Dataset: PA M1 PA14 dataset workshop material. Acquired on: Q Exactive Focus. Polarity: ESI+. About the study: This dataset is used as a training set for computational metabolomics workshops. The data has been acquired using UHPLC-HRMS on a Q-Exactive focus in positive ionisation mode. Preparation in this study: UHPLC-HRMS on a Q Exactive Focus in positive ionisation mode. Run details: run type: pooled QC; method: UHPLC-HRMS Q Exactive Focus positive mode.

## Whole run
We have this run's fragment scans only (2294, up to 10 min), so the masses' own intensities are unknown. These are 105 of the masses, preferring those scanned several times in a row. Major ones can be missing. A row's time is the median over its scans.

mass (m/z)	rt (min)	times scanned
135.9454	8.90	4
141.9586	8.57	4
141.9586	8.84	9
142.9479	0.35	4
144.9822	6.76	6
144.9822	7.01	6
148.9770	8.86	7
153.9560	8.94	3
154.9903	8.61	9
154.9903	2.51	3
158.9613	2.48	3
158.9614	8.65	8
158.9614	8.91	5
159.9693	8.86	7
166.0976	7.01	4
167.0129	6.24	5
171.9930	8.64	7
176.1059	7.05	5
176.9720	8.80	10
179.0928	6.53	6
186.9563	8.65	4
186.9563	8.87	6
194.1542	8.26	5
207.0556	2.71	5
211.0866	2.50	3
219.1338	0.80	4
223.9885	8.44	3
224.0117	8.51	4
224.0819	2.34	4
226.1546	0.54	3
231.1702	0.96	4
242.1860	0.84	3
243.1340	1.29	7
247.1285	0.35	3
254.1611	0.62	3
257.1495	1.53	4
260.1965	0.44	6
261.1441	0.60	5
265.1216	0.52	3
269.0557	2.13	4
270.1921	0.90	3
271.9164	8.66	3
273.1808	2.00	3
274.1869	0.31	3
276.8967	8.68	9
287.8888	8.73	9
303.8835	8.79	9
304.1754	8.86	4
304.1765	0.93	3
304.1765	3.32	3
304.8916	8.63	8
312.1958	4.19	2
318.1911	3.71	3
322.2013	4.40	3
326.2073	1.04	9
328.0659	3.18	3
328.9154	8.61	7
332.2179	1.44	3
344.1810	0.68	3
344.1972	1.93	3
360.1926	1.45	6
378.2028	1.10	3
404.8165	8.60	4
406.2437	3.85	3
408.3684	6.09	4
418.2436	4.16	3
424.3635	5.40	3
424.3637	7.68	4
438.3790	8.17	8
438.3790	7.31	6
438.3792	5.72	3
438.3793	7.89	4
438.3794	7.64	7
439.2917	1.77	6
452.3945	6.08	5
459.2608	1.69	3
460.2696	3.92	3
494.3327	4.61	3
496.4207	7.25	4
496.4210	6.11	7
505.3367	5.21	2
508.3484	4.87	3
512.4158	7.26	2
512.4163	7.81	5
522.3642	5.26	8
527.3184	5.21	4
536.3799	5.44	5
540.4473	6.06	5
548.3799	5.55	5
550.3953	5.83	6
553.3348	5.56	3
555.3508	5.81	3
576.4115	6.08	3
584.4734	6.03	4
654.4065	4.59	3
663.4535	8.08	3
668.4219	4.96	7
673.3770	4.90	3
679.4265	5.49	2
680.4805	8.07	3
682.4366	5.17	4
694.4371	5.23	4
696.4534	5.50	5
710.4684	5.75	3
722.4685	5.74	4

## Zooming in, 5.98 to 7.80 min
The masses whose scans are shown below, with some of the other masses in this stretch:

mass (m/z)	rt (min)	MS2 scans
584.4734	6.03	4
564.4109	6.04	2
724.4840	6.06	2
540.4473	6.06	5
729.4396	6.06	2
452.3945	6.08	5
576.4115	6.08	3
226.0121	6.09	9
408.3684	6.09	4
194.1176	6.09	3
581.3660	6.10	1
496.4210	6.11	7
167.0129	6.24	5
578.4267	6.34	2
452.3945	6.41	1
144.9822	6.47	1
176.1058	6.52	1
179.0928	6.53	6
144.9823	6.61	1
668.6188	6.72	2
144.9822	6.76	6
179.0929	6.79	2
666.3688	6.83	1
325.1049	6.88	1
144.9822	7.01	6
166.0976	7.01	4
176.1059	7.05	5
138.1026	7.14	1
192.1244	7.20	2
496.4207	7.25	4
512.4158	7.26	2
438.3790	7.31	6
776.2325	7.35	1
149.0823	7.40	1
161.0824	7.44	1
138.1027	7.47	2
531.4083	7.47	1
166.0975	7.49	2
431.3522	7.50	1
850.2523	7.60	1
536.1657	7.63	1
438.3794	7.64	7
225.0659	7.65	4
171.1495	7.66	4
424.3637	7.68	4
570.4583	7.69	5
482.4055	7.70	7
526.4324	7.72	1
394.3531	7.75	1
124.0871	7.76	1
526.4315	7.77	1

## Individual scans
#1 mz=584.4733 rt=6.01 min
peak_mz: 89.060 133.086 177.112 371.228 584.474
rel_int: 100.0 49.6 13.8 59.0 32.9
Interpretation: [M+NH4]+ of C30H62O9; a weak lead is CCCCCCCCCCCCCCOCCOCCOCCOCCOCCOCCOCCOCCO or something close to it. (p = 0.60). Likely class: Organooxygen compounds.
Peak assignments: 89.060 C4H9O2+ | 133.086 C6H13O3+ | 177.112 C8H17O4+ | 371.228 C16H35O9+ | 584.474 C30H66NO9+ (precursor)

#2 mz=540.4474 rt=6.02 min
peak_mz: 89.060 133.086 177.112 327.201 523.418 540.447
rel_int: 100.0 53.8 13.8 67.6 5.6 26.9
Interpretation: [M+NH4]+ of C28H58O8; a weak lead is CCCCCCCCCCCCCCOCCOCCOCCOCCOCCOCCOCCO or something close to it. (p = 0.61). Likely class: Organooxygen compounds.
Peak assignments: 327.201 C14H31O8+ | 540.447 C28H62NO8+ (precursor)

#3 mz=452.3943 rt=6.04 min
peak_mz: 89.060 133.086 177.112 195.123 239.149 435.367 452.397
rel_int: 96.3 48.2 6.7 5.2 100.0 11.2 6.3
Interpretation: Likely CCCCCCCCCCCCCCOCCOCCOCCOCCOCCO or a close isomer (C24H50O6, [M+NH4]+). (p = 0.75). Likely class: Organooxygen compounds.
Peak assignments: 195.123 C8H19O5+ | 239.149 C10H23O6+ | 435.367 C24H51O6+ loss of NH3 | 452.397 C24H54NO6+ (precursor)

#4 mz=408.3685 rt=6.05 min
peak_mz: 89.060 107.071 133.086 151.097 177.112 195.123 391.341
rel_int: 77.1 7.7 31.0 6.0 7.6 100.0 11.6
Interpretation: Ion C22H50NO5+, likely [M+NH4]+ of C22H46O5; structure open. (p = 0.84).
Peak assignments: 107.071 C4H11O3+ | 151.097 C6H15O4+ | 195.123 C8H19O5+ | 391.341 C22H47O5+ loss of NH3
Structure candidates for C22H46O5 [M+NH4]+, most likely first: 2-[2-[2-(2-tetradecoxyethoxy)ethoxy]ethoxy]ethanol, CCCCCCCCCCCCCCOCCOCCOCCOCCO 30% | CCCCCCCCCCCCC(C)OCCOCCOCCOCCO (in silico) 3% | none of these 67%

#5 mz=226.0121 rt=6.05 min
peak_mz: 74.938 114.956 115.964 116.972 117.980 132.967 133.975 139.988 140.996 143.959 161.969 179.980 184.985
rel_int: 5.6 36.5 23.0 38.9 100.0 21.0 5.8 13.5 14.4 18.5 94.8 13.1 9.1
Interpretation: Reads as inorganic or metal-containing ion. (p = 0.80)

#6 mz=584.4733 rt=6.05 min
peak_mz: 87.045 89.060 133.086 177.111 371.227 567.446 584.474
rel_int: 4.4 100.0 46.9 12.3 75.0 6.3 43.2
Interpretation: [M+NH4]+ of C30H62O9; a weak lead is CCCCCCCCCCCCCCOCCOCCOCCOCCOCCOCCOCCOCCO or something close to it. (p = 0.59). Likely class: Organooxygen compounds.
Peak assignments: 87.045 C4H7O2+ | 89.060 C4H9O2+ | 133.086 C6H13O3+ | 177.111 C8H17O4+ | 371.227 C16H35O9+ | 567.446 C30H63O9+ loss of NH3 | 584.474 C30H66NO9+ (precursor)

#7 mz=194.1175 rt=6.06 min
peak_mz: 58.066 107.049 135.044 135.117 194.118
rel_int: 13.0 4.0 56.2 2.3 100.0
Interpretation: Tentatively (4-carboxyphenyl)methyl-trimethylazanium, C[N+](C)(C)Cc1ccc(C(=O)O)cc1 (C11H16NO2, [M]+). (p = 0.58).
Peak assignments: 58.066 C3H8N+ loss of C8H8O2 | 107.049 C7H7O+ loss of C4H9NO | 135.044 C8H7O2+ loss of C3H9N | 135.117 C10H15+ loss of CHNO2 | 194.118 C11H16NO2+ (precursor)
Structure candidates for C11H16NO2 [M]+, most likely first: (4-carboxyphenyl)methyl-trimethylazanium, C[N+](C)(C)Cc1ccc(C(=O)O)cc1 58% | (3-carboxyphenyl)methyl-trimethylazanium, C[N+](C)(C)Cc1cccc(C(=O)O)c1 6% | none of these 36%

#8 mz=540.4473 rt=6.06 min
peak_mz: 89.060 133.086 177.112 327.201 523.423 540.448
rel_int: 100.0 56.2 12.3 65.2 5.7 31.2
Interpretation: [M+NH4]+ of C28H58O8; a weak lead is CCCCCCCCCCCCCCOCCOCCOCCOCCOCCOCCOCCO or something close to it. (p = 0.61). Likely class: Organooxygen compounds.
Peak assignments: 327.201 C14H31O8+ | 523.423 C28H59O8+ loss of NH3 | 540.448 C28H62NO8+ (precursor)

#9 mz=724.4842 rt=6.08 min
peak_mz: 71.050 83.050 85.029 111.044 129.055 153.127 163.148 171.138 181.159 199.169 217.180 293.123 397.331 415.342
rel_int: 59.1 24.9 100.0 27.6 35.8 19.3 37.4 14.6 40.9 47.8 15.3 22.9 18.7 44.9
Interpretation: [M+NH4]+ of C36H66O13; a weak lead is CCCCCCCCCC(CC(=O)O)OC(=O)CC(CCCCCCCCC)OC1OC(C)C(O)C(O)C1OC1OC(C)C(O)C(O)C1O or something close to it. (p = 0.52). Likely class: Fatty Acyls.
Peak assignments: 71.050 C4H7O+ | 83.050 C5H7O+ | 85.029 C4H5O2+ | 111.044 C6H7O2+ | 129.055 C6H9O3+ | 153.127 C10H17O+ | 163.148 C12H19+ | 171.138 C10H19O2+ | 181.159 C12H21O+ | 199.169 C12H23O2+ | 217.180 C12H25O3+ | 293.123 C12H21O8+ | 397.331 C24H45O4+ | 415.342 C24H47O5+
Structure candidates for C36H66O13 [M+NH4]+, most likely first: CCCCCCCCCC(CC(=O)O)OC(=O)CC(CCCCCCCCC)OC1OC(C)C(O)C(O)C1OC1OC(C)C(O)C(O)C1O 23% | none of these 77%

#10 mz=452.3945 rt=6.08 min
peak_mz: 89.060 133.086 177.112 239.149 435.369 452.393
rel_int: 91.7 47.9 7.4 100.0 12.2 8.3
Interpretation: Likely CCCCCCCCCCCCCCOCCOCCOCCOCCOCCO or a close isomer (C24H50O6, [M+NH4]+). (p = 0.75). Likely class: Organooxygen compounds.
Peak assignments: 239.149 C10H23O6+ | 435.369 C24H51O6+ loss of NH3 | 452.393 C24H54NO6+ (precursor)

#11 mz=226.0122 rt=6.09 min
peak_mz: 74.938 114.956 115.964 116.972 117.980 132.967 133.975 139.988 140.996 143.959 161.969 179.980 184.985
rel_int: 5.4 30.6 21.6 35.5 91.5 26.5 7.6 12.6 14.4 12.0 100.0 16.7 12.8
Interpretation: Reads as inorganic or metal-containing ion. (p = 0.80)

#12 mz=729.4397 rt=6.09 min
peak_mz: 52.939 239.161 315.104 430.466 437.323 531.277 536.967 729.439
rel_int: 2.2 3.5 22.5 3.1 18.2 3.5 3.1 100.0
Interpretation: Comes out with scan 9, and together they fit one molecule, C36H66O13, as [M+NH4]+ there and [M+Na]+ here. The ion is then C36H66NaO13+.
Peak assignments: 239.161 C12H24NaO3+ | 315.104 C12H20NaO8+ | 437.323 C24H46NaO5+ | 531.277 C24H44NaO11+ loss of C12H22O2 | 729.439 C36H66NaO13+ (precursor)
Structure candidates for C36H66O13 [M+Na]+, most likely first: CCCCCCCCCC(CC(=O)O)OC(=O)CC(CCCCCCCCC)OC1OC(C)C(O)C(O)C1OC1OC(C)C(O)C(O)C1O 39% | none of these 61%

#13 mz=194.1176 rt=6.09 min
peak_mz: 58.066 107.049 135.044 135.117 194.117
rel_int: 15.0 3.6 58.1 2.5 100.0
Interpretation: Tentatively (4-carboxyphenyl)methyl-trimethylazanium, C[N+](C)(C)Cc1ccc(C(=O)O)cc1 (C11H16NO2, [M]+). (p = 0.58).
Peak assignments: 58.066 C3H8N+ loss of C8H8O2 | 107.049 C7H7O+ loss of C4H9NO | 135.044 C8H7O2+ loss of C3H9N | 135.117 C10H15+ loss of CHNO2 | 194.117 C11H16NO2+ (precursor)
Structure candidates for C11H16NO2 [M]+, most likely first: (4-carboxyphenyl)methyl-trimethylazanium, C[N+](C)(C)Cc1ccc(C(=O)O)cc1 58% | (3-carboxyphenyl)methyl-trimethylazanium, C[N+](C)(C)Cc1cccc(C(=O)O)c1 6% | none of these 36%

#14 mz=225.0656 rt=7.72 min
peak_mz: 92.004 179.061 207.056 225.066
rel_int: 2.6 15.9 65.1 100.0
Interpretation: Ion C13H9N2O2+, likely [M+H]+ of C13H8N2O2; structure open. (p = 0.91).
Peak assignments: 179.061 C12H7N2+ loss of CH2O2 | 207.056 C13H7N2O+ loss of H2O | 225.066 C13H9N2O2+ (precursor)
Structure candidates, most likely first: phenazine-1-carboxylic acid, O=C(O)c1cccc2nc3ccccc3nc12 as [M+H]+ 16% | 2-(4-hydroxyphenylazo)benzoic acid, O=C(O)c1ccccc1N=Nc1ccc(O)cc1 as [M+H-H2O]+ 12% | none of these 72%

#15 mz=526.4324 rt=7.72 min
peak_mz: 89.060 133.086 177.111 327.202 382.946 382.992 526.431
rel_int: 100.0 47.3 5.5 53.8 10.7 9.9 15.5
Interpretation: Ion C27H60NO8+, likely [M+NH4]+ of C27H56O8; structure open. (p = 0.97). Likely class: Organooxygen compounds.
Peak assignments: 327.202 C14H31O8+ loss of C13H29N | 526.431 C27H60NO8+ (precursor)
Structure candidates for C27H56O8 [M+NH4]+, most likely first: CCCCCCCCCCCCCOCCOCCOCCOCCOCCOCCOCCO 19% | CCCCCCCCCCCC(C)OCCOCCOCCOCCOCCOCCOCCO (in silico) 10% | none of these 71%

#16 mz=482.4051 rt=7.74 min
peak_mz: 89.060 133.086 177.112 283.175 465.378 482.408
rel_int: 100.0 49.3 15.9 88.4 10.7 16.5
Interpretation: Ion C25H56NO7+, likely [M+NH4]+ of C25H52O7; structure open. (p = 0.92).
Peak assignments: 283.175 C12H27O7+ loss of C13H29N | 465.378 C25H53O7+ loss of NH3 | 482.408 C25H56NO7+ (precursor)
Structure candidates for C25H52O7 [M+NH4]+, most likely first: CCCCCCCCCCCCCOCCOCCOCCOCCOCCOCCO 28% | CCCCCCCCCCCC(C)OCCOCCOCCOCCOCCOCCO (in silico) 6% | none of these 66%

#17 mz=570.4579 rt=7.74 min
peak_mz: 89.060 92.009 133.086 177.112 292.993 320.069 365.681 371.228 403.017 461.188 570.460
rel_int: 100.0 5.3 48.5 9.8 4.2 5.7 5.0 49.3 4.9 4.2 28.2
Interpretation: Ion C29H64NO9+, likely [M+NH4]+ of C29H60O9; structure open. (p = 0.93).
Peak assignments: 89.060 C4H9O2+ | 133.086 C6H13O3+ | 177.112 C8H17O4+ | 371.228 C16H35O9+ loss of C13H29N | 570.460 C29H64NO9+ (precursor)
Structure candidates for C29H60O9 [M+NH4]+, most likely first: CCCCCCCCCCCC(C)OCCOCCOCCOCCOCCOCCOCCOCCO 26% | CCCCCCCCCCCCCOCCOCCOCCOCCOCCOCCOCCOCCO 14% | CCCCCCCCCCC(CC)OCCOCCOCCOCCOCCOCCOCCOCCO (in silico) 4% | CCCCCCC(CCCCCC)OCCOCCOCCOCCOCCOCCOCCOCCO (in silico) 3% | none of these 53%

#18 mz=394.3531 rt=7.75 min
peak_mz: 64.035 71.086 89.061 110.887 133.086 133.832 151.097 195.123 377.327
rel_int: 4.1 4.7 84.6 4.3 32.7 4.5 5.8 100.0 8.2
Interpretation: Ion C21H48NO5+, likely [M+NH4]+ of C21H44O5; structure open. (p = 0.96). Likely class: Organooxygen compounds.
Peak assignments: 71.086 C5H11+ | 151.097 C6H15O4+ | 195.123 C8H19O5+ loss of C13H29N | 377.327 C21H45O5+ loss of NH3
Structure candidates for C21H44O5 [M+NH4]+, most likely first: 2-[2-[2-(2-tridecoxyethoxy)ethoxy]ethoxy]ethanol, CCCCCCCCCCCCCOCCOCCOCCOCCO 9% | 2-[2-[2-(2-tridecan-7-yloxyethoxy)ethoxy]ethoxy]ethanol, CCCCCCC(CCCCCC)OCCOCCOCCOCCO 6% | CCCCCCCCCCCC(C)OCCOCCOCCOCCO (in silico) 4% | none of these 81%

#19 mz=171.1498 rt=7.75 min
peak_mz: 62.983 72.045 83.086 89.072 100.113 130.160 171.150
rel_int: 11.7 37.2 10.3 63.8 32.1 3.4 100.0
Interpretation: Ion C9H19N2O+, likely [M+H]+ of C9H18N2O; structure open. (p = 0.94).
Peak assignments: 72.045 C3H6NO+ loss of C6H13N | 83.086 C6H11+ loss of C3H8N2O | 89.072 C3H9N2O+ loss of C6H10 | 100.113 C6H14N+ loss of C3H5NO | 171.150 C9H19N2O+ (precursor)

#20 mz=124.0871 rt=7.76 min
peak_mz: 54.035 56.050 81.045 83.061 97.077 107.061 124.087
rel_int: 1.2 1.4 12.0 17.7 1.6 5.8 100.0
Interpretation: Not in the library, but it fragments like 5-methylcytosine (Cc1c[nH]c(=O)nc1N) offset by -1.9793 = +CH2 -O. Likely C6H9N3, observed as [M+H]+. The formula is firmer than the structure.
Peak assignments: 54.035 C3H4N+ loss of C3H6N2 | 56.050 C3H6N+ loss of C3H4N2 | 81.045 C4H5N2+ loss of C2H5N | 83.061 C4H7N2+ loss of C2H3N | 107.061 C6H7N2+ loss of NH3 | 124.087 C6H10N3+ (precursor)

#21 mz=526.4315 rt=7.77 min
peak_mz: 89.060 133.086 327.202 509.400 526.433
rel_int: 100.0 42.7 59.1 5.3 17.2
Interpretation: Ion C27H60NO8+, likely [M+NH4]+ of C27H56O8; structure open. (p = 0.97). Likely class: Organooxygen compounds.
Peak assignments: 327.202 C14H31O8+ loss of C13H29N | 526.433 C27H60NO8+ (precursor)
Structure candidates for C27H56O8 [M+NH4]+, most likely first: CCCCCCCCCCCCCOCCOCCOCCOCCOCCOCCOCCO 19% | CCCCCCCCCCCC(C)OCCOCCOCCOCCOCCOCCOCCO (in silico) 10% | none of these 71%

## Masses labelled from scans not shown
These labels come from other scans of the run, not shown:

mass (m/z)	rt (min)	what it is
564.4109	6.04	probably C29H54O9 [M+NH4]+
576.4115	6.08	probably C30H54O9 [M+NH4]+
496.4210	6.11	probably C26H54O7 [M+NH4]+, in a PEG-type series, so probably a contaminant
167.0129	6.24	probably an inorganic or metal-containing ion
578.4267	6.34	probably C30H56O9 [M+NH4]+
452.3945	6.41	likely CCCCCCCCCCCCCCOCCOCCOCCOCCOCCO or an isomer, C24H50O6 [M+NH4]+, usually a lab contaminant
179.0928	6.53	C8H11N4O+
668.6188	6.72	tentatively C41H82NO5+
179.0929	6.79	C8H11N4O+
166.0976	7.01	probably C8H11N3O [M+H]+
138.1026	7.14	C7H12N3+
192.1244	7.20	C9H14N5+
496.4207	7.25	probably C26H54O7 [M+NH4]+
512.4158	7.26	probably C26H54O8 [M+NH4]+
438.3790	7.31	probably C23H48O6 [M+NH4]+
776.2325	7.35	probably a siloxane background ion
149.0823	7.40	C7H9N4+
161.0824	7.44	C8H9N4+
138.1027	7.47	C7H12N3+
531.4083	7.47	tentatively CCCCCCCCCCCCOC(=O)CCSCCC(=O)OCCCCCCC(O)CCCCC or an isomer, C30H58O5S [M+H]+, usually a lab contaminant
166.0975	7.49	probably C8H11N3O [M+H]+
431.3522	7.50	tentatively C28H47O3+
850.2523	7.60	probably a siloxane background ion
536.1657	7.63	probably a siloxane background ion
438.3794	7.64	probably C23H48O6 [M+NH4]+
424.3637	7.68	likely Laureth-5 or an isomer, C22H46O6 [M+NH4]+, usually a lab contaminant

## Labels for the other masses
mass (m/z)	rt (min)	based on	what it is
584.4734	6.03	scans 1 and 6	tentatively CCCCCCCCCCCCCCOCCOCCOCCOCCOCCOCCOCCOCCO or an isomer, C30H62O9 [M+NH4]+, usually a lab contaminant
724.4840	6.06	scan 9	tentatively CCCCCCCCCC(CC(=O)O)OC(=O)CC(CCCCCCCCC)OC1OC(C)C(O)C(O)C1OC1OC(C)C(O)C(O)C1O or an isomer, C36H66O13 [M+NH4]+
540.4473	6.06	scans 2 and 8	tentatively CCCCCCCCCCCCCCOCCOCCOCCOCCOCCOCCOCCO or an isomer, C28H58O8 [M+NH4]+, usually a lab contaminant
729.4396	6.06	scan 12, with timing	probably [M+Na]+ of the molecule that gives 724.4840 (C36H66O13)
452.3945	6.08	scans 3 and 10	likely CCCCCCCCCCCCCCOCCOCCOCCOCCOCCO or an isomer, C24H50O6 [M+NH4]+, usually a lab contaminant
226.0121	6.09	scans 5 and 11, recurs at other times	probably an inorganic or metal-containing ion (perhaps background, or a peak's tail)
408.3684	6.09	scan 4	probably C22H46O5 [M+NH4]+, in a PEG-type series, so probably a contaminant
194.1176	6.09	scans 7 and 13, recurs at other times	tentatively (4-carboxyphenyl)methyl-trimethylazanium, C11H16NO2 [M]+, usually a lab contaminant (perhaps background, or a peak's tail)
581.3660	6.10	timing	probably [M+Na]+ of the molecule that gives 576.4115 (C30H54O9)
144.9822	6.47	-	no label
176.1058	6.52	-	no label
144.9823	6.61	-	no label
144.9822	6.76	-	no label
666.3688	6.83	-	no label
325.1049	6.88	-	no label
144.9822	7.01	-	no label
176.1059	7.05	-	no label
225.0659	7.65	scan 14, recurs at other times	probably C13H8N2O2 [M+H]+ (perhaps background, or a peak's tail)
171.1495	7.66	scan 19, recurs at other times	probably C9H18N2O [M+H]+ (perhaps background, or a peak's tail)
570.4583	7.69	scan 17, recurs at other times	probably C29H60O9 [M+NH4]+ (perhaps background, or a peak's tail)
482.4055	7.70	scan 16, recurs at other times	probably C25H52O7 [M+NH4]+ (perhaps background, or a peak's tail)
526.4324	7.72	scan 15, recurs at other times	probably C27H56O8 [M+NH4]+ (perhaps background, or a peak's tail)
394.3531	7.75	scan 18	probably C21H44O5 [M+NH4]+
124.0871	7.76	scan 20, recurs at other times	probably C6H9N3 [M+H]+ (perhaps background, or a peak's tail)
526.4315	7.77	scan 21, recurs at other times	probably C27H56O8 [M+NH4]+ (perhaps background, or a peak's tail)

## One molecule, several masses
- At 6.06 min, 2 masses probably come from one molecule, tentatively CCCCCCCCCC(CC(=O)O)OC(=O)CC(CCCCCCCCC)OC1OC(C)C(O)C(O)C1OC1OC(C)C(O)C(O)C1O or an isomer (C36H66O13): 724.4840 [M+NH4]+ and 729.4396 [M+Na]+.
- At 6.08 min, 2 masses probably come from one molecule, C30H54O9: 576.4115 [M+NH4]+ and 581.3660 [M+Na]+.